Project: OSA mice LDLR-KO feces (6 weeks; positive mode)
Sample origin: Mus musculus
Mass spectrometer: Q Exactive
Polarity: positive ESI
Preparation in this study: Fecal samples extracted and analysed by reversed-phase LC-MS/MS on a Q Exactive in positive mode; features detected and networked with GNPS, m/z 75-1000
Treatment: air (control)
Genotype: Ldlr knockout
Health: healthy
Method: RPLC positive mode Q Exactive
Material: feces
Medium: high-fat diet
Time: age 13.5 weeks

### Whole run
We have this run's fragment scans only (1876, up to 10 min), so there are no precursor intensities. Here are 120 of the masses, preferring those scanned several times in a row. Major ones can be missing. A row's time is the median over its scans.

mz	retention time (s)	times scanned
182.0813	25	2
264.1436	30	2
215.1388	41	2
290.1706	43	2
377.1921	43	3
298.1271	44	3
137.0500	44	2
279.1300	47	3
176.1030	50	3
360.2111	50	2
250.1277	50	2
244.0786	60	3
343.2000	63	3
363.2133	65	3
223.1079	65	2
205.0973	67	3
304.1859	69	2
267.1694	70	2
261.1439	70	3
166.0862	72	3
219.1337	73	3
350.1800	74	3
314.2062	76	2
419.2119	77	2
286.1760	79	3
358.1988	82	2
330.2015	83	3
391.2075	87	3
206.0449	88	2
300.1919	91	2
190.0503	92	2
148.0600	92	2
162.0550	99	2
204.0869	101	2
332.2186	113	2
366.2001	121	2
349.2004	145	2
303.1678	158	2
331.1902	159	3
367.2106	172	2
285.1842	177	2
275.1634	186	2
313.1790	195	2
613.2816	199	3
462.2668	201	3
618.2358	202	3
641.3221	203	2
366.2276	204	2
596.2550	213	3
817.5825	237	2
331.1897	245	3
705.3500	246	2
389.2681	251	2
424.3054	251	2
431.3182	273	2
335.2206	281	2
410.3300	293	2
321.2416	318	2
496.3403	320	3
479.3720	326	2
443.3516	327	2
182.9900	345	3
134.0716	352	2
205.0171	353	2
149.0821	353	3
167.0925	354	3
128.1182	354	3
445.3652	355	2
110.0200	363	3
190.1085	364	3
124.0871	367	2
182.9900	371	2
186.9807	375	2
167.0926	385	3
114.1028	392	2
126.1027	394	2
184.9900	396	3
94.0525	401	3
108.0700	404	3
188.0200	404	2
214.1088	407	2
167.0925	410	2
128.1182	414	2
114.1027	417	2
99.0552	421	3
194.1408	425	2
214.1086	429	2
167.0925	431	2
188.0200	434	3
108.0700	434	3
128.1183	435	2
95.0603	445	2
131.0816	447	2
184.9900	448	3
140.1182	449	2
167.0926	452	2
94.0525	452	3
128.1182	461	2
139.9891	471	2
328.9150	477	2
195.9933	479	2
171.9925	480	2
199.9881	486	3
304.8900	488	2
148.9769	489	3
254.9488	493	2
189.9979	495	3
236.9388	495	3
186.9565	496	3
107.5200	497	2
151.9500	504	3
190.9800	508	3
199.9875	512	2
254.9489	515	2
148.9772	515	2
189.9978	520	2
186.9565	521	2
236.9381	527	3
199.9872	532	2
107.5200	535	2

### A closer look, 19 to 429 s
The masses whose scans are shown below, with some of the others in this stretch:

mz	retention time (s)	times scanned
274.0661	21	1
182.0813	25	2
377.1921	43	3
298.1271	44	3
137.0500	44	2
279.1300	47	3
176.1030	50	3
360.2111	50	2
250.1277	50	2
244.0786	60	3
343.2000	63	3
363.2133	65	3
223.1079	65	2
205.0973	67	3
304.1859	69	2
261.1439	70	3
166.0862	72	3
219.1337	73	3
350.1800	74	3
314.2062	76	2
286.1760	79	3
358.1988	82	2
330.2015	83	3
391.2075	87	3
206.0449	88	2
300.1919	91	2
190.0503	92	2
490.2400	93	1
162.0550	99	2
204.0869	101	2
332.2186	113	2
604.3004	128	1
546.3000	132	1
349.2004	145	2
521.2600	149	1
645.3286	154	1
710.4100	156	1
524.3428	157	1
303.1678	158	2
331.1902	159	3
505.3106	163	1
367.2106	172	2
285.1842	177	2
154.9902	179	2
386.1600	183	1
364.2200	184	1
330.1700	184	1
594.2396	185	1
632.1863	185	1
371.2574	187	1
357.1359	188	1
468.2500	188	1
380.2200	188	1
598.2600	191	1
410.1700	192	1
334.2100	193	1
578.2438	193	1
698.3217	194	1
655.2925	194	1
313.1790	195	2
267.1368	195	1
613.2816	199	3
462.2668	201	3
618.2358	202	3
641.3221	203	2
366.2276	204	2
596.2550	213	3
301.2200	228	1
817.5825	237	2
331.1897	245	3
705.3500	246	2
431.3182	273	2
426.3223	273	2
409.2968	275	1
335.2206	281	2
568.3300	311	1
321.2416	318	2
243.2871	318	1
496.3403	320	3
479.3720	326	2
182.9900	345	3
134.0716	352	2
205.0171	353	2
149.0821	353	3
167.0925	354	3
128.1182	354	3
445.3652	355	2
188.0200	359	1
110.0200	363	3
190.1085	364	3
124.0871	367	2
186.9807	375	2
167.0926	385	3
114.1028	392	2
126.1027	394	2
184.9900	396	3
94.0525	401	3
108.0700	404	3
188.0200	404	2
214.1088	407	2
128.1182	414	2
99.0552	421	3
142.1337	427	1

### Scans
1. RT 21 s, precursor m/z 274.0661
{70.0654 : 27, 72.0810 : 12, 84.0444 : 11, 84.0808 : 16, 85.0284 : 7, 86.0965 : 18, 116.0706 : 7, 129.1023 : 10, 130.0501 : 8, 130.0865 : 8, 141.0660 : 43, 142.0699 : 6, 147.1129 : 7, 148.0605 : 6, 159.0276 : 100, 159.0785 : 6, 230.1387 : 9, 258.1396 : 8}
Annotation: Small ions: 130.0501 C5H8NO3+, 116.0706 C5H10NO2+, 85.0284 C4H5O2+, 84.0444 C4H6NO+, 72.0810 C4H10N+, 70.0654 C4H8N+. Ranked ion formulas (unconfirmed): C9H12N3O7+ 0.19; C10H13FN3O3S+ 0.17. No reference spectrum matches.

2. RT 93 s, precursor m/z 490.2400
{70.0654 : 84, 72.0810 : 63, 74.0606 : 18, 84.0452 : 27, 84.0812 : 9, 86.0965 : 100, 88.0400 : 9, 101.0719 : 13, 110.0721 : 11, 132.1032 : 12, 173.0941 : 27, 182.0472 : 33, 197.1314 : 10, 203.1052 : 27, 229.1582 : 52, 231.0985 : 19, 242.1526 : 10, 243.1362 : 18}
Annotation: Small ions: 101.0719 C4H9N2O+, 88.0400 C3H6NO2+, 86.0965 C5H12N+, 84.0812 C5H10N+, 84.0452 C4H6NO+, 74.0606 C3H8NO+, 72.0810 C4H10N+, 70.0654 C4H8N+. No confident formula. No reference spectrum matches.

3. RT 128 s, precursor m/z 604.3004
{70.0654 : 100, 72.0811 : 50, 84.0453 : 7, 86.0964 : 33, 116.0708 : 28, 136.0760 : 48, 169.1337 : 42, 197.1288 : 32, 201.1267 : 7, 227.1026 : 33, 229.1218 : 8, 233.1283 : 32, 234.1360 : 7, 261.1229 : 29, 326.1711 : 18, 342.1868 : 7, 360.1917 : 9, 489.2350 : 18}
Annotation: Likely beta-casochemotide-1, CC(C)C(NC(=O)C1CCCN1C(=O)C(N)Cc1ccc(O)cc1)C(=O)NC(CCC(=O)O)C(=O)N1CCCC1C(=O)O or a close isomer (C29H41N5O9, [M+H]+). Class: Polypeptides.
Annotated peaks:
  70.0654 C4H8N+
  72.0811 C4H10N+
  84.0453 C4H6NO+
  86.0964 C5H12N+
  116.0708 C5H10NO2+
  136.0760 C8H10NO+
  169.1337 C9H17N2O+
  197.1288 C10H17N2O2+
  201.1267 C14H17O+
  227.1026 C10H15N2O4+
  229.1218 C15H17O2+
  233.1283 C13H17N2O2+
  234.1360 C11H16N5O+
  261.1229 C14H17N2O3+
  326.1711 C15H24N3O5+
  342.1868 C12H28N3O8+
  360.1917 C19H26N3O4+
  489.2350 C24H33N4O7+

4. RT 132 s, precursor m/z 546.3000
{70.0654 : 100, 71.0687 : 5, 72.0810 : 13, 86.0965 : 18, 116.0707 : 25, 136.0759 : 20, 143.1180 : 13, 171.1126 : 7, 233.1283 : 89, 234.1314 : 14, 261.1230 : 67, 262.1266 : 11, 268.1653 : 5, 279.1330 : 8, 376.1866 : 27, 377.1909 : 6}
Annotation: Small ions: 116.0707 C5H10NO2+, 86.0965 C5H12N+, 72.0810 C4H10N+, 70.0654 C4H8N+. No confident formula. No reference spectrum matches.

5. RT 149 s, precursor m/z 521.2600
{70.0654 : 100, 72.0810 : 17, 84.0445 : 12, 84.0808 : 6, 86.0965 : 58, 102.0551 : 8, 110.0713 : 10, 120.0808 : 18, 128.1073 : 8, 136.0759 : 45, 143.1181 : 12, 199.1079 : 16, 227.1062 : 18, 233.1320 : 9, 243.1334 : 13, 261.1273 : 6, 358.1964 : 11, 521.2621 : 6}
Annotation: Ion C25H37N4O8+, likely [M+H]+ of C25H36N4O8; structure open. Class: Polypeptides.
Annotated peaks:
  70.0654 C4H8N+
  72.0810 C4H10N+
  84.0445 C4H6NO+
  84.0808 C5H10N+
  86.0965 C5H12N+
  102.0551 C4H8NO2+
  110.0713 C5H8N3+
  120.0808 C8H10N+
  128.1073 C7H14NO+
  136.0759 C8H10NO+
  143.1181 C7H15N2O+
  199.1079 C9H15N2O3+
  227.1062 C15H15O2+
  233.1320 C18H17+
  243.1334 C11H19N2O4+
  261.1273 C19H17O+
  358.1964 C16H28N3O6+
  521.2621 C25H37N4O8+ precursor
Structure candidates for C25H36N4O8 [M+H]+, most likely first:
  CCC(C)C(NC(=O)C1CCCN1C(=O)C(N)Cc1ccc(O)cc1)C(=O)NC(CCC(=O)O)C(=O)O (in silico): 15%
  CC(C)CC(NC(=O)C1CCCN1C(=O)C(N)Cc1ccc(O)cc1)C(=O)NC(CCC(=O)O)C(=O)O (in silico): 5%
  something else: 80%

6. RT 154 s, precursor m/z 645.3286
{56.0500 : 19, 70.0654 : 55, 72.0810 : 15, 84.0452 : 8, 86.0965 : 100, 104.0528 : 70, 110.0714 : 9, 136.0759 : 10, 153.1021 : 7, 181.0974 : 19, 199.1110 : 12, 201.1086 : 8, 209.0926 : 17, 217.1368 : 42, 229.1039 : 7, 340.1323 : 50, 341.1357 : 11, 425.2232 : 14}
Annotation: Tentative composition C28H49N6O9S+.
Annotated peaks:
  56.0500 C3H6N+
  70.0654 C4H8N+
  72.0810 C4H10N+
  84.0452 C4H6NO+
  86.0965 C5H12N+
  104.0528 C4H10NS+
  110.0714 C5H8N3+
  136.0759 C8H10NO+
  153.1021 C8H13N2O+
  181.0974 C9H13N2O2+
  199.1110 C14H15O+
  201.1086 C6H13N6O2+
  209.0926 C10H13N2O3+
  217.1368 C10H21N2OS+
Structure candidates for C28H48N6O9S [M+H]+, most likely first:
  CCC(C)C(NC(=O)C(CCSC)NC(=O)C1CCCN1C(=O)C(N)CCC(=O)O)C(=O)NCC(=O)NC(C(=O)O)C(C)C: 18%
  something else: 82%

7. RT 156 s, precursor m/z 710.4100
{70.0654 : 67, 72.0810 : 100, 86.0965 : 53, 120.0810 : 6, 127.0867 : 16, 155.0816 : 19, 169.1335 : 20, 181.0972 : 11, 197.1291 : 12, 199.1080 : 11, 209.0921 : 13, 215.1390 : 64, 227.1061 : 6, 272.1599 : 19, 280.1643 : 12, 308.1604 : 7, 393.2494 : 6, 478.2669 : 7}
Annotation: Likely CC(C)CC(NC(=O)C(NC(=O)C1CCCN1C(=O)C(N)CCC(=O)O)C(C)C)C(=O)NCC(=O)N1CCCC1C(=O)NC(C(=O)O)C(C)C or a close isomer (C33H55N7O10, [M+H]+).
Annotated peaks:
  70.0654 C4H8N+
  72.0810 C4H10N+
  86.0965 C5H12N+
  120.0810 C8H10N+
  127.0867 C6H11N2O+
  155.0816 C7H11N2O2+
  169.1335 C9H17N2O+
  181.0972 C9H13N2O2+
  197.1291 C10H17N2O2+
  199.1080 C9H15N2O3+
  209.0921 C10H13N2O3+
  215.1390 C10H19N2O3+
  227.1061 C15H15O2+

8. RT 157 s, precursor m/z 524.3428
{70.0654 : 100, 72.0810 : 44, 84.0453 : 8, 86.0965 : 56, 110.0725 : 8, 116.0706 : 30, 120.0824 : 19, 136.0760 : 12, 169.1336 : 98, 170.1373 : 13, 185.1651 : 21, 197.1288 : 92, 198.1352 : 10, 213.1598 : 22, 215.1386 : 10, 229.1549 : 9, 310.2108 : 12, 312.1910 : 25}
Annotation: Tentatively CC(C)CC(NC(=O)C(N)C(C)C)C(=O)N1CCCC1C(=O)NC(C(=O)N1CCCC1C(=O)O)C(C)C or a related isomer (C26H45N5O6, [M+H]+). Class: Polypeptides.
Annotated peaks:
  70.0654 C4H8N+
  72.0810 C4H10N+
  84.0453 C4H6NO+
  86.0965 C5H12N+
  116.0706 C5H10NO2+
  136.0760 C8H10NO+
  169.1336 C9H17N2O+
  185.1651 C10H21N2O+
  197.1288 C10H17N2O2+
  198.1352 C8H16N5O+
  213.1598 C11H21N2O2+
  215.1386 C10H19N2O3+
  229.1549 C11H21N2O3+
  310.2108 C16H28N3O3+
  312.1910 C15H26N3O4+

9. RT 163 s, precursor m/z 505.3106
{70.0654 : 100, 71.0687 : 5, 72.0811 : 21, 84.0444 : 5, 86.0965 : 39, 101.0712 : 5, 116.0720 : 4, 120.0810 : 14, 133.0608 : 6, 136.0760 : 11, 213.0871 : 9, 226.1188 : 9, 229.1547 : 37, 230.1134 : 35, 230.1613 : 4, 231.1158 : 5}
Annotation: Small ions: 120.0810 C8H10N+, 86.0965 C5H12N+, 72.0811 C4H10N+, 70.0654 C4H8N+. No confident formula. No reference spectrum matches.

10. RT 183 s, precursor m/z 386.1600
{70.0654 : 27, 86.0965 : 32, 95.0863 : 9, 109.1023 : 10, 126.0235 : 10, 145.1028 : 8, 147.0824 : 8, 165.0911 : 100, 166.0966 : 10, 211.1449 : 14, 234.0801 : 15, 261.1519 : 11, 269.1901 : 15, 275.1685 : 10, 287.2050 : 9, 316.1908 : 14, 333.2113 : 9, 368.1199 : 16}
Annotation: Ion C18H28NO6S+, likely [M+H]+ of C18H27NO6S; structure open. A better scan would help confirm this.
Annotated peaks:
  70.0654 C4H8N+
  86.0965 C5H12N+
  95.0863 C7H11+
  109.1023 C8H13+
  165.0911 C10H13O2+
  234.0801 C9H16NO4S+
  261.1519 C13H25O3S+
Structure candidates for C18H27NO6S [M+H]+, most likely first:
  alpha-CEHC taurine, Cc1c(C)c2c(c(C)c1O)CCC(C)(CCC(=O)NCCS(=O)(=O)O)O2: 38%
  something else: 62%

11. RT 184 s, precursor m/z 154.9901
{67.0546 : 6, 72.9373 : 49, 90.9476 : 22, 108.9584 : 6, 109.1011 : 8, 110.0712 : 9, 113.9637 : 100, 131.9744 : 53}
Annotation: Reads as inorganic or metal-containing ion.

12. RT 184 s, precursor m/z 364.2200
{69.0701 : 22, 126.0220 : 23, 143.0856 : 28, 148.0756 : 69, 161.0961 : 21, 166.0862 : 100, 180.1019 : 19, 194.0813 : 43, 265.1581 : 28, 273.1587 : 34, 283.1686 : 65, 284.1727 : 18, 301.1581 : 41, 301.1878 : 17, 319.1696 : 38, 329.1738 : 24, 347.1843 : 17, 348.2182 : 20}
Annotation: Mass differences fit C3H9NO2 to 273.1587. Small ions: 143.0856 C11H11+, 69.0701 C5H9+. No confident formula. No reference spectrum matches.

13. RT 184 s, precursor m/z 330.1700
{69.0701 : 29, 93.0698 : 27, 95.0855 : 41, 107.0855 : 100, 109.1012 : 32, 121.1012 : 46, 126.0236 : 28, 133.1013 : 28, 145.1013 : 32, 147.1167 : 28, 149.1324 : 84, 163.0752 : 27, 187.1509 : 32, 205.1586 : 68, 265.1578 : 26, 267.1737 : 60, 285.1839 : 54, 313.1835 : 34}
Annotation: Small ions: 149.1324 C11H17+, 147.1167 C11H15+, 145.1013 C11H13+, 133.1013 C10H13+, 121.1012 C9H13+, 109.1012 C8H13+, 107.0855 C8H11+, 95.0855 C7H11+, 93.0698 C7H9+, 69.0701 C5H9+. Ranked ion formulas (unconfirmed): C19H24NO4+ 0.44. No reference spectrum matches.

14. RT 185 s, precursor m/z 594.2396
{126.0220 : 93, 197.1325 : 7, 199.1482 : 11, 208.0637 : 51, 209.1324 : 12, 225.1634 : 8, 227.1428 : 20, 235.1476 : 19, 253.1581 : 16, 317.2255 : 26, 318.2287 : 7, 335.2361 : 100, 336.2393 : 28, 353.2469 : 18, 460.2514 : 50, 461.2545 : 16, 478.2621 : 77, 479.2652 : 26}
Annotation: Ion C26H44NO10S2+, likely [M+H]+ of C26H43NO10S2; structure open. Class: Steroids and steroid derivatives.
Annotated peaks:
  126.0220 C2H8NO3S+
  197.1325 C15H17+
  199.1482 C15H19+
  208.0637 C7H14NO4S+
  209.1324 C16H17+
  225.1634 C17H21+
  227.1428 C16H19O+
  235.1476 C18H19+
  253.1581 C18H21O+
  317.2255 C24H29+
  335.2361 C24H31O+
  353.2469 C24H33O2+
  460.2514 C22H38NO9+
  478.2621 C22H40NO10+

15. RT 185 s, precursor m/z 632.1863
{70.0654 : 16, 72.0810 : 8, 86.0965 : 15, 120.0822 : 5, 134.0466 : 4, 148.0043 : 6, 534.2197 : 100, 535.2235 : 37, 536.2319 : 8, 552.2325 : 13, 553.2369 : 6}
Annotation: Mass differences fit SO3 to 552.2325. Small ions: 86.0965 C5H12N+, 72.0810 C4H10N+, 70.0654 C4H8N+. No confident formula. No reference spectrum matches.

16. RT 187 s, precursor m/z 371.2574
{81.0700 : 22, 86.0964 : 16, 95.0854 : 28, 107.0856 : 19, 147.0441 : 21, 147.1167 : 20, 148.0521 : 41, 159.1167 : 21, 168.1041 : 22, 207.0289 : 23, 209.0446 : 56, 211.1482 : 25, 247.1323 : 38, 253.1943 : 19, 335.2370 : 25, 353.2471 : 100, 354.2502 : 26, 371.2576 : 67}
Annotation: Mass differences fit H2O to 353.2471, 2 H2O to 335.2370. Small ions: 159.1167 C12H15+, 147.1167 C11H15+, 107.0856 C8H11+, 95.0854 C7H11+, 86.0964 C5H12N+, 81.0700 C6H9+. No confident formula. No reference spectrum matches.

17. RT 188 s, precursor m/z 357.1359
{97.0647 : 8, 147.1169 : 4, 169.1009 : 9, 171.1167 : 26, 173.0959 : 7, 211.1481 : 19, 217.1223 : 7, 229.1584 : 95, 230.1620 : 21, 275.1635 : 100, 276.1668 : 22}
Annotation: Small ions: 171.1167 C13H15+, 169.1009 C13H13+. No confident formula. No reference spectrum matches.

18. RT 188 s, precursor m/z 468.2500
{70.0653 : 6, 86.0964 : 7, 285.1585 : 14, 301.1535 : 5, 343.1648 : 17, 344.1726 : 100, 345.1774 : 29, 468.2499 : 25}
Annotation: Small ions: 86.0964 C5H12N+, 70.0653 C4H8N+. No confident formula. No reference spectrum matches.

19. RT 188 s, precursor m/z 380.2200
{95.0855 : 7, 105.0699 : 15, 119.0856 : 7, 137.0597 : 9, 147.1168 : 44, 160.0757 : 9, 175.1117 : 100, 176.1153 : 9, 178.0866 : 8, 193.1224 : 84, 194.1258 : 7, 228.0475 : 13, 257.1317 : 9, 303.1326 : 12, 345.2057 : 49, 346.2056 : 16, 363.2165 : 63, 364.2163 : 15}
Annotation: Tentative composition C19H30N3O5+. A better scan would help confirm this.
Annotated peaks:
  95.0855 C7H11+
  105.0699 C8H9+
  119.0856 C9H11+
  137.0597 C8H9O2+
  147.1168 C11H15+
  160.0757 C10H10NO+
  175.1117 C12H15O+
  178.0866 C10H12NO2+
  193.1224 C12H17O2+
  303.1326 C16H19N2O4+
  345.2057 C19H27N3O3+•
  363.2165 C19H29N3O4+•

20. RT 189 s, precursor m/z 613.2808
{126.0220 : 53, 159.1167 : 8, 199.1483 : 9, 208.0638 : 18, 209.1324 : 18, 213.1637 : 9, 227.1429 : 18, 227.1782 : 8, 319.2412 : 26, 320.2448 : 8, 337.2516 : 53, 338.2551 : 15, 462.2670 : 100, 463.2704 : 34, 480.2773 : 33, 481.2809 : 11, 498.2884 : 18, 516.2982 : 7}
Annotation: Tentatively 3-Sulfocholyltaurine, CC(CCC(=O)NCCS(=O)(=O)O)C1CCC2C3C(O)CC4CC(OS(=O)(=O)O)CCC4(C)C3CC(O)C12C or a related isomer (C26H45NO10S2, [M+NH4]+). Class: Steroids and steroid derivatives.
Annotated peaks:
  126.0220 C2H8NO3S+
  159.1167 C12H15+
  199.1483 C15H19+
  208.0638 C7H14NO4S+
  213.1637 C16H21+
  227.1429 C16H19O+
  227.1782 C17H23+
  462.2670 C22H40NO9+
  480.2773 C22H42NO10+
  498.2884 C23H48NO6S2+
  516.2982 C26H46NO7S+ (loss of H3NO3S)
Structure candidates for C26H45NO10S2 [M+NH4]+, most likely first:
  3-Sulfocholyltaurine, CC(CCC(=O)NCCS(=O)(=O)O)C1CCC2C3C(O)CC4CC(OS(=O)(=O)O)CCC4(C)C3CC(O)C12C: 28%
  CC(CCC(=O)NCCS(=O)(=O)O)C1CCC2C3C(OS(=O)(=O)O)CC4CC(O)CCC4(C)C3CC(O)C12C: 14%
  CC(CCC(=O)NCCS(=O)(=O)O)C1CCC2C3C(O)CC4CC(O)CCC4(C)C3CC(OS(=O)(=O)O)C12C (in silico): 3%
  something else: 55%

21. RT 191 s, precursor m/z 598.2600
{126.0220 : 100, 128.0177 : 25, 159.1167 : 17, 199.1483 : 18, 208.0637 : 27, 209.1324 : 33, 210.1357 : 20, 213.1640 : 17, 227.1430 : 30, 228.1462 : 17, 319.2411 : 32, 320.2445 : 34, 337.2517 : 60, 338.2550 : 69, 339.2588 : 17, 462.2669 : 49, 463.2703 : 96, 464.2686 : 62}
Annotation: Tentatively 3-Sulfocholyltaurine, CC(CCC(=O)NCCS(=O)(=O)O)C1CCC2C3C(O)CC4CC(OS(=O)(=O)O)CCC4(C)C3CC(O)C12C or a related isomer (C26H45NO10S2, [M+H]+). Class: Steroids and steroid derivatives. The selected precursor is its M+2 isotope peak.

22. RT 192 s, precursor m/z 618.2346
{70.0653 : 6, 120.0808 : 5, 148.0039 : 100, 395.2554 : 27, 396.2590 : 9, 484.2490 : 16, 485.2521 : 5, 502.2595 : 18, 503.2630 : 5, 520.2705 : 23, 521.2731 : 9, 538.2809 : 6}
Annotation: Comes out with scan 20, and the two masses fit one molecule, C26H45NO10S2, as [M+NH4]+ there and [M+Na]+ here. Tentatively 3-Sulfocholyltaurine, CC(CCC(=O)NCCS(=O)(=O)O)C1CCC2C3C(O)CC4CC(OS(=O)(=O)O)CCC4(C)C3CC(O)C12C or a related isomer (C26H45NO10S2, [M+Na]+). Class: Steroids and steroid derivatives.
Annotated peaks:
  70.0653 C4H8N+
  120.0808 C8H10N+
  520.2705 C26H43NNaO6S+ (loss of H2O4S)
  538.2809 C26H45NNaO7S+ (loss of SO3)
Structure candidates for C26H45NO10S2 [M+Na]+, most likely first:
  3-Sulfocholyltaurine, CC(CCC(=O)NCCS(=O)(=O)O)C1CCC2C3C(O)CC4CC(OS(=O)(=O)O)CCC4(C)C3CC(O)C12C: 14%
  CC(CCC(=O)NCCS(=O)(=O)O)C1CCC2C3C(OS(=O)(=O)O)CC4CC(O)CCC4(C)C3CC(O)C12C: 9%
  CC(CCC(=O)NCCS(=O)(=O)O)C1CCC2C3C(OS(=O)(=O)O)C(O)C4CC(O)CCC4(C)C3CCC12C: 7%
  something else: 70%

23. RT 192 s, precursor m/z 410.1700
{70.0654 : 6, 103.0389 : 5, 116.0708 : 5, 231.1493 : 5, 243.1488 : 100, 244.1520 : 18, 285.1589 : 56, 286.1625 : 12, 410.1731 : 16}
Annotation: Small ions: 116.0708 C5H10NO2+, 70.0654 C4H8N+. No confident formula. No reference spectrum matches.

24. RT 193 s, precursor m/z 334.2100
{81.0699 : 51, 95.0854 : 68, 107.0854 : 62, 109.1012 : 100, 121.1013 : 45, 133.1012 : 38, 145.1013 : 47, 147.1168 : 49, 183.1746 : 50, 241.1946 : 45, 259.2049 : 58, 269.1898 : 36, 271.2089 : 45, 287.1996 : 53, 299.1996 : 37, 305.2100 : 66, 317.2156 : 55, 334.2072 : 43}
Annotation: Tentative composition C20H29O4+. The selected precursor is its M+1 isotope peak.

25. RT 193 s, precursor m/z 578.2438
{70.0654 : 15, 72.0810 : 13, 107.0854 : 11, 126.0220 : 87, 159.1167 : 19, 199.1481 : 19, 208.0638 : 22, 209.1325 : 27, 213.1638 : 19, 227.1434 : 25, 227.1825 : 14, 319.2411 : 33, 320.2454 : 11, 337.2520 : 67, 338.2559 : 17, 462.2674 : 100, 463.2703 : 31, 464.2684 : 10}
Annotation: Tentatively 3-Sulfocholyltaurine, CC(CCC(=O)NCCS(=O)(=O)O)C1CCC2C3C(O)CC4CC(OS(=O)(=O)O)CCC4(C)C3CC(O)C12C or a related isomer (C26H45NO10S2, [M+H-H2O]+). Class: Steroids and steroid derivatives.
Annotated peaks:
  70.0654 C4H8N+
  72.0810 C4H10N+
  107.0854 C8H11+
  126.0220 C2H8NO3S+
  159.1167 C12H15+
  199.1481 C15H19+
  208.0638 C7H14NO4S+
  209.1325 C16H17+
  213.1638 C16H21+
  227.1434 C16H19O+
  227.1825 C14H27S+
  319.2411 C24H31+
  337.2520 C24H33O+
  462.2674 C22H40NO9+
  464.2684 C22H42NO7S+
Structure candidates, most likely first:
  3-Sulfocholyltaurine, CC(CCC(=O)NCCS(=O)(=O)O)C1CCC2C3C(O)CC4CC(OS(=O)(=O)O)CCC4(C)C3CC(O)C12C as [M+H-H2O]+: 20%
  CC(CCC(=O)NCCS(=O)(=O)O)C1CCC2C3C(OS(=O)(=O)O)CC4CC(O)CCC4(C)C3CC(O)C12C as [M+H-H2O]+: 7%
  CC(CCC(=O)NCCS(=O)(=O)O)C1CCC2C3C(O)C=C4CC(OS(=O)(=O)O)CCC4(C)C3CCC12C as [M+H]+: 6%
  something else: 67%

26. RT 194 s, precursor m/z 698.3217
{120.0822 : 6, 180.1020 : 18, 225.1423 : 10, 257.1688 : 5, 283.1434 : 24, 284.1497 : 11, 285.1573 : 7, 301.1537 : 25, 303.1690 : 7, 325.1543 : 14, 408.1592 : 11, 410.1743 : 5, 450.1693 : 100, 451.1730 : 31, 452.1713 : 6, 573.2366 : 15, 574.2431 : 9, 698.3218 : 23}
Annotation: Ion C35H48N5O8S+, likely [M+H]+ of C35H47N5O8S; structure open. Class: Tetrapyrroles and derivatives.
Annotated peaks:
  180.1020 C10H14NO2+
  225.1423 C12H21N2S+
  257.1688 C13H25N2OS+
  408.1592 C19H26N3O5S+
  573.2366 C28H37N4O7S+
  698.3218 C35H48N5O8S+ precursor

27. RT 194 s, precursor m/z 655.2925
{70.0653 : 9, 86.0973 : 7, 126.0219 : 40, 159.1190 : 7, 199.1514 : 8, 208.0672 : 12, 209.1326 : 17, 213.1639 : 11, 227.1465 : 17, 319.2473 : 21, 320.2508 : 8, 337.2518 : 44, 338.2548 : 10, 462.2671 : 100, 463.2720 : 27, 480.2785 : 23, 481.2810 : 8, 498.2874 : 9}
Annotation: Ion C28H51N2O11S2+, likely [M+NH4]+ of C28H47NO11S2; structure open. Class: Steroids and steroid derivatives.
Annotated peaks:
  70.0653 C4H8N+
  86.0973 C5H12N+
  126.0219 C2H8NO3S+
  199.1514 C12H23S+
  208.0672 C10H12N2OS+•
  213.1639 C16H21+
  227.1465 C13H23OS+
  498.2874 C26H44NO6S+

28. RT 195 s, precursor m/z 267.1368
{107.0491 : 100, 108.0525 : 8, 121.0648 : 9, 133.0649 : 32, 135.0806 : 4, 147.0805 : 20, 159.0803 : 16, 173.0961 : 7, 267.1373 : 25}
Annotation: Ion C18H19O2+, likely [M+H]+ of C18H18O2; structure open.
Annotated peaks:
  107.0491 C7H7O+
  121.0648 C8H9O+
  133.0649 C9H9O+
  135.0806 C9H11O+
  147.0805 C10H11O+
  159.0803 C11H11O+
  173.0961 C12H13O+ (loss of C6H6O)
  267.1373 C18H19O2+ precursor
Structure candidates for C18H18O2 [M+H]+, most likely first:
  4b,5,6,10b,11,12-hexahydrochrysene-2,8-diol, Oc1ccc2c(c1)CCC1c3ccc(O)cc3CCC21: 8%
  Oc1ccc2c(c1)CCC1(C2)Cc2ccc(O)cc2C1: 5%
  Oc1ccc2c(c1)CC1(CC2)Cc2ccc(O)cc2C1: 4%
  something else: 83%

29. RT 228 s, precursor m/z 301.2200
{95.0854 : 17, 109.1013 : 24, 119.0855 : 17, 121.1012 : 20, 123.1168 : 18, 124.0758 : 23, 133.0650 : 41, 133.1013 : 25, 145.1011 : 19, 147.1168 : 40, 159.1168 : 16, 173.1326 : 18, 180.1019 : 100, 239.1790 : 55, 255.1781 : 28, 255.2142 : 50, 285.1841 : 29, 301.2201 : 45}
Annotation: Mass differences fit CH2O2 to 255.2142, C2H6O to 255.1781. Small ions: 123.1168 C9H15+, 109.1013 C8H13+, 95.0854 C7H11+. No confident formula. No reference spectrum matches.

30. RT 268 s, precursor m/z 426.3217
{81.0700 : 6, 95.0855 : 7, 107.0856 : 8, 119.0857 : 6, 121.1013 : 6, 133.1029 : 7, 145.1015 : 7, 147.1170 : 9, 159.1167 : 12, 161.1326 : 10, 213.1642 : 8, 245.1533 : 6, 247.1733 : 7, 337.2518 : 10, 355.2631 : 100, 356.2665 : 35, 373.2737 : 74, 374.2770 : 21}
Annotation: Putatively cholic acid (C24H40O5, [M+NH4]+): CC(CCC(=O)O)C1CCC2C3C(O)CC4CC(O)CCC4(C)C3CC(O)C12C. Class: Lipids and lipid-like molecules / Steroids and steroid derivatives.
Annotated peaks:
  81.0700 C6H9+
  95.0855 C7H11+
  107.0856 C8H11+
  119.0857 C9H11+
  121.1013 C9H13+
  145.1015 C11H13+
  147.1170 C11H15+
  159.1167 C12H15+
  161.1326 C12H17+
  213.1642 C16H21+
  337.2518 C24H33O+
  355.2631 C24H35O2+
  373.2737 C24H37O3+ (loss of 2 H2O + NH3)

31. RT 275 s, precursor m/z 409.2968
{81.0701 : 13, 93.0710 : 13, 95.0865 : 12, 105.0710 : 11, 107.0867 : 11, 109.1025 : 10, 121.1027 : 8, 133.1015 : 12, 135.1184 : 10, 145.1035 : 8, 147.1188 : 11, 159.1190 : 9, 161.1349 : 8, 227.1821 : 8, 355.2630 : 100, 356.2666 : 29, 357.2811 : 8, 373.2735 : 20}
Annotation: Comes out with scan 30, and together they fit one molecule, C24H40O5, as [M+NH4]+ there and [M+H]+ here. So this ion is probably C24H41O5+.
Annotated peaks:
  81.0701 C6H9+
  93.0710 C7H9+
  95.0865 C7H11+
  105.0710 C8H9+
  133.1015 C10H13+
  355.2630 C24H35O2+ (loss of 3 H2O)
  373.2735 C24H37O3+ (loss of 2 H2O)
Structure candidates for C24H40O5 [M+H]+, most likely first:
  Muricholic acid, CC(CCC(=O)O)C1CCC2C3C(O)C(O)C4CC(O)CCC4(C)C3CCC12C: 7%
  1,3,12-Trihydroxycholan-24-oic acid, CC(CCC(=O)O)C1CCC2C3CCC4CC(O)CC(O)C4(C)C3CC(O)C12C: 5%
  cholic acid, CC(CCC(=O)O)C1CCC2C3C(O)CC4CC(O)CCC4(C)C3CC(O)C12C: 4%
  something else: 84%

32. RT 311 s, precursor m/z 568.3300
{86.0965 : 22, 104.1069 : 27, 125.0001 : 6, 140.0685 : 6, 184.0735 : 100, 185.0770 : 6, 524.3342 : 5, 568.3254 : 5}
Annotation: Small ions: 104.1069 C5H14NO+, 86.0965 C5H12N+. No confident formula. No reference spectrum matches.

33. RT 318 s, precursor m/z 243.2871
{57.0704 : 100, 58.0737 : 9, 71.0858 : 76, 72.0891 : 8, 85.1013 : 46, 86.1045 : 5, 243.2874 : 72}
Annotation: No confident formula. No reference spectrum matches.

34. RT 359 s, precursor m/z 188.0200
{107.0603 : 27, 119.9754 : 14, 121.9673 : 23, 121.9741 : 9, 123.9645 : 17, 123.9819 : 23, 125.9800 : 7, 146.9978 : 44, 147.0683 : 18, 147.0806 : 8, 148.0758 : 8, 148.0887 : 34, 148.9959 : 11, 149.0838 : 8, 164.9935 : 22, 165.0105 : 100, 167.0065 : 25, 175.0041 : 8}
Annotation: Reads as calcium adduct ion (CaC3H11NO4Na+).

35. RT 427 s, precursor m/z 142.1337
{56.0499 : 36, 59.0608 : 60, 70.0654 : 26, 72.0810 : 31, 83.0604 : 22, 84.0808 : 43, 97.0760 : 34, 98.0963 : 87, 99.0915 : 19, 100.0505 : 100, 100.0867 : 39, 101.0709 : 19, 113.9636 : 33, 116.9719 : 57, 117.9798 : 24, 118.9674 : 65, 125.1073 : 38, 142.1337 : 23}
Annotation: Composition C7H16N3+; not identified further.
Annotated peaks:
  56.0499 C3H6N+ (loss of C4H10N2)
  59.0608 C2H7N2+ (loss of C5H9N)
  70.0654 C4H8N+ (loss of C3H8N2)
  72.0810 C4H10N+ (loss of C3H6N2)
  83.0604 C4H7N2+ (loss of C3H9N)
  84.0808 C5H10N+ (loss of C2H6N2)
  97.0760 C5H9N2+ (loss of C2H7N)
  98.0963 C6H12N+ (loss of CH4N2)
  99.0915 C5H11N2+ (loss of C2H5N)
  100.0867 C4H10N3+ (loss of C3H6)
  125.1073 C7H13N2+ (loss of NH3)
  142.1337 C7H16N3+ precursor

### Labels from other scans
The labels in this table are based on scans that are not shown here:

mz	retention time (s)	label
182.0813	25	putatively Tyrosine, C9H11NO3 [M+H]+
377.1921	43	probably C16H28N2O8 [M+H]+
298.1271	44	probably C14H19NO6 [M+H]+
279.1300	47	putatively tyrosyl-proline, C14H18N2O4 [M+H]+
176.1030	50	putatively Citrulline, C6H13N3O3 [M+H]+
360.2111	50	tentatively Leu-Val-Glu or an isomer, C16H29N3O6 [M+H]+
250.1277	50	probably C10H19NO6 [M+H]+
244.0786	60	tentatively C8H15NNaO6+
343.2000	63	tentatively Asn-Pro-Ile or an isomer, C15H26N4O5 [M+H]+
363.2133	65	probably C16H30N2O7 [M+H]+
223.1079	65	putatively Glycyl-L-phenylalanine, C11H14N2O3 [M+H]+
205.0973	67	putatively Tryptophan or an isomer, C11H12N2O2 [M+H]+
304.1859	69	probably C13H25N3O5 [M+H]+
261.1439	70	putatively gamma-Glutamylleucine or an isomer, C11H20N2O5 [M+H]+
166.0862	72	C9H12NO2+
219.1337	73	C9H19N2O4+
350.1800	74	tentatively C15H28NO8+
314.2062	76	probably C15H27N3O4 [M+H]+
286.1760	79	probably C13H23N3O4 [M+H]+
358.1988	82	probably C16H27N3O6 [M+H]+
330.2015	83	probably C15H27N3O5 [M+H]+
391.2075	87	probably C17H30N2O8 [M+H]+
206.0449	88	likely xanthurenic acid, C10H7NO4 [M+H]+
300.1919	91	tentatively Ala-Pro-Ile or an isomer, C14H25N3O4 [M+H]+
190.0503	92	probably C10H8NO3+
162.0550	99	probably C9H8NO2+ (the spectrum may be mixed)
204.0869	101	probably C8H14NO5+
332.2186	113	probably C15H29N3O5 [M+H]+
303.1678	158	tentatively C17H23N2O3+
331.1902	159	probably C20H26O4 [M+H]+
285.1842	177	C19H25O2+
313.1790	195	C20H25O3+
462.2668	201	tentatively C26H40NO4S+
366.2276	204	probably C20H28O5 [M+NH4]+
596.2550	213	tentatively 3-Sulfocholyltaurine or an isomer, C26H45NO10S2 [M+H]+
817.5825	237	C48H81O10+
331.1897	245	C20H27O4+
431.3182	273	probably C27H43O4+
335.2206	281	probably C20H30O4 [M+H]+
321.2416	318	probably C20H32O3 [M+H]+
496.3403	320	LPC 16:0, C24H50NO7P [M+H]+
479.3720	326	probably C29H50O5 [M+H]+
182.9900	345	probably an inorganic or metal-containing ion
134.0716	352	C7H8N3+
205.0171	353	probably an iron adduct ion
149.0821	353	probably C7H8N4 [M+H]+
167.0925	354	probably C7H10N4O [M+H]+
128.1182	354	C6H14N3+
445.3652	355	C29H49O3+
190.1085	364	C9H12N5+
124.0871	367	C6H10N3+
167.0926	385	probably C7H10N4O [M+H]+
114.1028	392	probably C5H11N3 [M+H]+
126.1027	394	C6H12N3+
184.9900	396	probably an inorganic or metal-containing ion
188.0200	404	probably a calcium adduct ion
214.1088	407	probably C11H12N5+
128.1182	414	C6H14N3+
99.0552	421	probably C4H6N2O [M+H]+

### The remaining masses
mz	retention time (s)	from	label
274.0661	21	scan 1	unknown
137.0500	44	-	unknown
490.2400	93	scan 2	unknown
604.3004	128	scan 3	likely beta-casochemotide-1 or an isomer, C29H41N5O9 [M+H]+
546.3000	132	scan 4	unknown
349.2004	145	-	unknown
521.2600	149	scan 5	probably C25H36N4O8 [M+H]+
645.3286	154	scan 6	tentatively C28H49N6O9S+
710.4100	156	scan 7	likely CC(C)CC(NC(=O)C(NC(=O)C1CCCN1C(=O)C(N)CCC(=O)O)C(C)C)C(=O)NCC(=O)N1CCCC1C(=O)NC(C(=O)O)C(C)C or an isomer, C33H55N7O10 [M+H]+
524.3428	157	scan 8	tentatively CC(C)CC(NC(=O)C(N)C(C)C)C(=O)N1CCCC1C(=O)NC(C(=O)N1CCCC1C(=O)O)C(C)C or an isomer, C26H45N5O6 [M+H]+
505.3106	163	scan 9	unknown
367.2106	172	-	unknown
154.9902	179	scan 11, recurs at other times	probably an inorganic or metal-containing ion (perhaps background, or a peak's tail)
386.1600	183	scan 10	probably C18H27NO6S [M+H]+
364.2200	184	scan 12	unknown
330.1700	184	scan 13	unknown
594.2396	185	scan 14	probably C26H43NO10S2 [M+H]+
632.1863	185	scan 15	unknown
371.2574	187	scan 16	unknown
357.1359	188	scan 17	unknown
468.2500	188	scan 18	unknown
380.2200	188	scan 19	tentatively C19H30N3O5+
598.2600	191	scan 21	perhaps an isotope peak of C26H46NO10S2+
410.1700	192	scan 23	unknown
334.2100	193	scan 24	perhaps an isotope peak of C20H29O4+
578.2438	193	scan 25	tentatively 3-Sulfocholyltaurine or an isomer, C26H45NO10S2 [M+H-H2O]+
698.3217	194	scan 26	probably C35H47N5O8S [M+H]+
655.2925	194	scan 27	probably C28H47NO11S2 [M+NH4]+
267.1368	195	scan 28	probably C18H18O2 [M+H]+
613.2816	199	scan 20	tentatively 3-Sulfocholyltaurine or an isomer, C26H45NO10S2 [M+NH4]+
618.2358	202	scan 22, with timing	probably [M+Na]+ of the molecule that gives 613.2816 (tentatively 3-Sulfocholyltaurine or an isomer)
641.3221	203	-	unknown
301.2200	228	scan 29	unknown
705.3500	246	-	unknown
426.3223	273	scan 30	putatively cholic acid, C24H40O5 [M+NH4]+
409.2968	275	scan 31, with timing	probably [M+H]+ of the molecule that gives 426.3223 (putatively cholic acid)
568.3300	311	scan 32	unknown
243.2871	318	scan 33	unknown
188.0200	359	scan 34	probably a calcium adduct ion
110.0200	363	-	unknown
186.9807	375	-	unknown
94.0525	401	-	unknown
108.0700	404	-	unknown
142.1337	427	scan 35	C7H16N3+

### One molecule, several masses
- At 199 s, 2 masses probably come from one molecule, tentatively 3-Sulfocholyltaurine or an isomer (C26H45NO10S2): 613.2816 [M+NH4]+ and 618.2358 [M+Na]+.
- At 273 s, 2 masses probably come from one molecule, putatively cholic acid (C24H40O5): 426.3223 [M+NH4]+ and 409.2968 [M+H]+.